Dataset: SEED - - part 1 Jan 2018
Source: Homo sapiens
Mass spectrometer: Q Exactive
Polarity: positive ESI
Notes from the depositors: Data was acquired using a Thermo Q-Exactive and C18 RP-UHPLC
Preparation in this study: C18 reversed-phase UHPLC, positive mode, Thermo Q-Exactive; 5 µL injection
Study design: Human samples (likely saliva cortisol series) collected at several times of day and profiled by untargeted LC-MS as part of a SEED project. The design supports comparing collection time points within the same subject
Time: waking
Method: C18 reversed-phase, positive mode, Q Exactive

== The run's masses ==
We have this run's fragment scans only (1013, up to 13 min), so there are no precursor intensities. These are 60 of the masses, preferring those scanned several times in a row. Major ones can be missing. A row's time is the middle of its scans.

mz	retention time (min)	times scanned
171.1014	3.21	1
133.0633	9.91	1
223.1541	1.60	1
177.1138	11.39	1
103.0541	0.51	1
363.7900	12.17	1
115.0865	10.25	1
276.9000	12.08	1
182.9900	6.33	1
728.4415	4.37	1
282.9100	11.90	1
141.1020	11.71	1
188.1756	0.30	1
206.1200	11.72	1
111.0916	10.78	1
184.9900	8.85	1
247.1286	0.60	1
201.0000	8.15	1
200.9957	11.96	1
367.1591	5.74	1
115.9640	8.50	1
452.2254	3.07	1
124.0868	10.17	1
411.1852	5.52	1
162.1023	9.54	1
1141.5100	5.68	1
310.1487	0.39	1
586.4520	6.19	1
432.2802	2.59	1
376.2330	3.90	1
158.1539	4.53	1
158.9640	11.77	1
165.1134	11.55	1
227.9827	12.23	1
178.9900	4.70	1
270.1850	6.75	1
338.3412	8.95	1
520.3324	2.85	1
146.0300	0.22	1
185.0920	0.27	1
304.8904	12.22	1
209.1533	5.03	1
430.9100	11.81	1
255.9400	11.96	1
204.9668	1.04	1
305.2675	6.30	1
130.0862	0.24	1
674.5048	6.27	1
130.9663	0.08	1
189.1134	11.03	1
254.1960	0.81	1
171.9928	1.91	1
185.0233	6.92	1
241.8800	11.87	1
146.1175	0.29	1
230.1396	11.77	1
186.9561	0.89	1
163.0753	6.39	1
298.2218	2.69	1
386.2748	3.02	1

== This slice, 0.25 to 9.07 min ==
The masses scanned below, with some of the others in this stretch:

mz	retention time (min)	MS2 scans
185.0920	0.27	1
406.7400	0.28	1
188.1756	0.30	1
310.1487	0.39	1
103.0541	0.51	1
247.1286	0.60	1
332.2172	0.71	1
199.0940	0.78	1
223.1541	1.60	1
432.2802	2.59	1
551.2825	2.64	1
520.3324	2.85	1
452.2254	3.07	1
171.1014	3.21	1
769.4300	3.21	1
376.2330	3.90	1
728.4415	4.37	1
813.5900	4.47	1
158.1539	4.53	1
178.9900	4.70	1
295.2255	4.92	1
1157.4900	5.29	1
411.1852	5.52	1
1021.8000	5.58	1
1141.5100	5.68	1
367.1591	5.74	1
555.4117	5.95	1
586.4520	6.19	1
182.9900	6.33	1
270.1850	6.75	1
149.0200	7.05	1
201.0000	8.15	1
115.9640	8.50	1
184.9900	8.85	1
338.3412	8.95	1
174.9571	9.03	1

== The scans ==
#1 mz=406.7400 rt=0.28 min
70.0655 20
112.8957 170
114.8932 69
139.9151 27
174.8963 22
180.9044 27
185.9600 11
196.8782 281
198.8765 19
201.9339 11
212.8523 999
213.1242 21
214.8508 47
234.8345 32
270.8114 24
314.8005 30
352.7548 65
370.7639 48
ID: Likely inorganic or metal-containing ion. Estimated probability 0.80.

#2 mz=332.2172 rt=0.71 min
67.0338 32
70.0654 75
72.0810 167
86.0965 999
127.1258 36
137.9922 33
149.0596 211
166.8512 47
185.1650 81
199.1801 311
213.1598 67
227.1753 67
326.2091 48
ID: Likely formula C15H29N3O5 ([M+H]+, ion C15H30N3O5+). Estimated probability 0.96. Likely class: Polypeptides.
Annotated peaks: 70.0654 C4H8N+; 72.0810 C4H10N+; 86.0965 C5H12N+; 149.0596 C9H9O2+; 185.1650 C10H21N2O+; 199.1801 C11H23N2O+; 213.1598 C11H21N2O2+; 227.1753 C12H23N2O2+
Chance of each structure for C15H29N3O5 [M+H]+: Ile-Ile-Ser, CCC(C)C(N)C(=O)NC(C(=O)NC(CO)C(=O)O)C(C)CC 0.09; Ile-Leu-Ser, CCC(C)C(N)C(=O)NC(CC(C)C)C(=O)NC(CO)C(=O)O 0.08; Leu-Ile-Ser, CCC(C)C(NC(=O)C(N)CC(C)C)C(=O)NC(CO)C(=O)O 0.07; Leu-Leu-Ser, CC(C)CC(N)C(=O)NC(CC(C)C)C(=O)NC(CO)C(=O)O 0.05; none of these 0.71

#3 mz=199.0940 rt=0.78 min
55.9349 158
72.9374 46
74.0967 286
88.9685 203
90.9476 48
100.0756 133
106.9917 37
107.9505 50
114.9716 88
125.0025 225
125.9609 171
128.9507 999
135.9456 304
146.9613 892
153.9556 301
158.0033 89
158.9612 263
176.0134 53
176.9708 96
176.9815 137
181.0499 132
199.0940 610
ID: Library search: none. No confident formula.

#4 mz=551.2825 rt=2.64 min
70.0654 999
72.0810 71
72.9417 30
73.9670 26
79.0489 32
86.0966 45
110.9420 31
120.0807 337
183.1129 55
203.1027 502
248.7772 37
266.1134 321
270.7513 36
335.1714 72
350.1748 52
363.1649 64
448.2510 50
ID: Likely formula C25H38N6O8 ([M+H]+, ion C25H39N6O8+). This scan alone may not settle the call. Estimated probability 0.92.
Annotated peaks: 70.0654 C4H8N+; 72.0810 C4H10N+; 86.0966 C5H12N+; 120.0807 C8H10N+; 183.1129 C9H15N2O2+; 203.1027 C8H15N2O4+; 266.1134 C12H16N3O4+; 350.1748 C22H24NO3+; 363.1649 C17H23N4O5+

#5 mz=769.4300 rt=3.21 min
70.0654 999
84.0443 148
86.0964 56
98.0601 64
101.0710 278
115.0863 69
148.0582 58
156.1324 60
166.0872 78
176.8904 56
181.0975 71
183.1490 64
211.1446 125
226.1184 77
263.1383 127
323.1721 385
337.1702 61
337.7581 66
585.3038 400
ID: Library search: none. No confident formula. Fragments with one fitting formula: 115.0863 C5H11N2O+, 101.0710 C4H9N2O+, 98.0601 C5H8NO+, 86.0964 C5H12N+, 84.0443 C4H6NO+, 70.0654 C4H8N+.

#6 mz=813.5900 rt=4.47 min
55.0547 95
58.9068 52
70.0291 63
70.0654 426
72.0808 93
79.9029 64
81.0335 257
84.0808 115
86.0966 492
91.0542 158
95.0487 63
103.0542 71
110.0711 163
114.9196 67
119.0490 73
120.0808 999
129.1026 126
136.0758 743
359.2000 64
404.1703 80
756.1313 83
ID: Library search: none. No confident formula. Fragments with one fitting formula: 136.0758 C8H10NO+, 129.1026 C6H13N2O+, 120.0808 C8H10N+, 110.0711 C5H8N3+, 103.0542 C8H7+, 91.0542 C7H7+, 86.0966 C5H12N+, 84.0808 C5H10N+, 81.0335 C5H5O+, 72.0808 C4H10N+, 70.0654 C4H8N+, 70.0291 C3H4NO+, 55.0547 C4H7+.

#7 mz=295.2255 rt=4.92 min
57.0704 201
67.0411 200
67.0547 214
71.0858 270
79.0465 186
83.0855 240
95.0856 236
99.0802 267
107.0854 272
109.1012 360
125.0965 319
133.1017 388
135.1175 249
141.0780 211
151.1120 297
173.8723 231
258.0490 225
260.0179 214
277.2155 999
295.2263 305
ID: Tentative composition C18H31O3+. Estimated probability 0.83.
Annotated peaks: 57.0704 C4H9+; 67.0547 C5H7+; 71.0858 C5H11+; 83.0855 C6H11+; 95.0856 C7H11+; 99.0802 C6H11O+; 107.0854 C8H11+; 109.1012 C8H13+; 125.0965 C8H13O+; 133.1017 C10H13+; 135.1175 C10H15+; 151.1120 C10H15O+; 277.2155 C18H29O2+ loss of H2O; 295.2263 precursor

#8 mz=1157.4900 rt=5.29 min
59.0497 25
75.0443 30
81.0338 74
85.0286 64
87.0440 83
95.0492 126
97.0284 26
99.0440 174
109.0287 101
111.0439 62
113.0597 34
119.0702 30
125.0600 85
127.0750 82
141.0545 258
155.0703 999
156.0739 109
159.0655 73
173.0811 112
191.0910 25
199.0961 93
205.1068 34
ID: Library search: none. No confident formula. Fragments with one fitting formula: 155.0703 C8H11O3+, 141.0545 C7H9O3+, 125.0600 C7H9O2+, 111.0439 C6H7O2+, 109.0287 C6H5O2+, 99.0440 C5H7O2+, 95.0492 C6H7O+, 87.0440 C4H7O2+, 85.0286 C4H5O2+, 81.0338 C5H5O+.

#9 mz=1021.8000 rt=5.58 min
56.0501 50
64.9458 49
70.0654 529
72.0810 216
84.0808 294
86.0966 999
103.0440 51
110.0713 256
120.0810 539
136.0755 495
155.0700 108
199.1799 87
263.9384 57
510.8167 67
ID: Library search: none. No confident formula. Fragments with one fitting formula: 136.0755 C8H10NO+, 120.0810 C8H10N+, 110.0713 C5H8N3+, 86.0966 C5H12N+, 84.0808 C5H10N+, 72.0810 C4H10N+, 70.0654 C4H8N+.

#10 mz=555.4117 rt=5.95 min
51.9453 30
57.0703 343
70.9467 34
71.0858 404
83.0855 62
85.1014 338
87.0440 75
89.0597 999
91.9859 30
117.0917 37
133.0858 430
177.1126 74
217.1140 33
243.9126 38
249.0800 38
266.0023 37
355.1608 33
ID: [M+H]+ of C28H58O10; a weak lead is CCCCCCCCCCOCCOCCOCCOCCOCCOCCOCCOCCOCCO or something close to it. Estimated probability 0.52.
Annotated peaks: 57.0703 C4H9+; 71.0858 C5H11+; 83.0855 C6H11+; 85.1014 C6H13+; 87.0440 C4H7O2+; 89.0597 C4H9O2+; 133.0858 C6H13O3+; 177.1126 C8H17O4+

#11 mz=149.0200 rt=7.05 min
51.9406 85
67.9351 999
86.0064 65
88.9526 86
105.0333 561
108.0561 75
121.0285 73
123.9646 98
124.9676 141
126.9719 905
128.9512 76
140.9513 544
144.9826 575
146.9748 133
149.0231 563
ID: Likely inorganic or metal-containing ion. Estimated probability 0.80.

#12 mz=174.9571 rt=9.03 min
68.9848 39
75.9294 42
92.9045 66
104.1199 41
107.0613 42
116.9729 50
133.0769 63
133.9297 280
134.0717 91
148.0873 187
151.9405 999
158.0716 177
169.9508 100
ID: Likely inorganic or metal-containing ion. Estimated probability 0.80.

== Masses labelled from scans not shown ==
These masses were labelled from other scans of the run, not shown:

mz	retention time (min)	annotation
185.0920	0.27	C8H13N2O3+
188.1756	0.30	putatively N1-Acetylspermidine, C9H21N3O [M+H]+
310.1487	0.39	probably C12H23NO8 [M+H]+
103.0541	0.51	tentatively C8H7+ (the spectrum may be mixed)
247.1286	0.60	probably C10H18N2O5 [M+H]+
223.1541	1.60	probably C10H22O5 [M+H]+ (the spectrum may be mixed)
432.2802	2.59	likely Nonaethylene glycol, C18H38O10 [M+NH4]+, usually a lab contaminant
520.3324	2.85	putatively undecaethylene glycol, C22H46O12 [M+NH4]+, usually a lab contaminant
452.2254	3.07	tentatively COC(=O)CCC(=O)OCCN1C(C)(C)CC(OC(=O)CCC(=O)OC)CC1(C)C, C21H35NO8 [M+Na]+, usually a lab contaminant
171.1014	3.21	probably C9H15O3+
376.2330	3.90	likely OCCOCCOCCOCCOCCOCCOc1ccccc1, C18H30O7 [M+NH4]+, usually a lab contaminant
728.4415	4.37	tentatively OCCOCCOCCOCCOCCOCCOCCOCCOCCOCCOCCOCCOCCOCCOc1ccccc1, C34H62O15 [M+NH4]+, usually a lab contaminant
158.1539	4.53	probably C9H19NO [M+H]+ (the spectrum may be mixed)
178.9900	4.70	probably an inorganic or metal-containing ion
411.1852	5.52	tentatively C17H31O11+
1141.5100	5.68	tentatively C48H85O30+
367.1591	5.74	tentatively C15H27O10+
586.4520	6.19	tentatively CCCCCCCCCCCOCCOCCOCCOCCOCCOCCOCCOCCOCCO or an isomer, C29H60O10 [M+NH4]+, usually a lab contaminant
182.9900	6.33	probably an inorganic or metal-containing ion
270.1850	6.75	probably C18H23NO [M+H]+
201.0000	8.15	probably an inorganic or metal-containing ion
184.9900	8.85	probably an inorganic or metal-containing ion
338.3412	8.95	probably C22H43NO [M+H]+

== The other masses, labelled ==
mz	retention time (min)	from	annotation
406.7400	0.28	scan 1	probably an inorganic or metal-containing ion
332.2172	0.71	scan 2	probably C15H29N3O5 [M+H]+
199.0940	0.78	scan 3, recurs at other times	no label (perhaps background, or a peak's tail)
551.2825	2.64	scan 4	probably C25H38N6O8 [M+H]+
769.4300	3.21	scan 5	no label
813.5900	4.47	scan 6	no label
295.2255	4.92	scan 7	tentatively C18H31O3+
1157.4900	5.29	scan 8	no label
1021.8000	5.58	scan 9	no label
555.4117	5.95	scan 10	tentatively CCCCCCCCCCOCCOCCOCCOCCOCCOCCOCCOCCOCCO or an isomer, C28H58O10 [M+H]+, usually a lab contaminant
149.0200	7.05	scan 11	probably an inorganic or metal-containing ion
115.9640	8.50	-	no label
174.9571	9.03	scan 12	probably an inorganic or metal-containing ion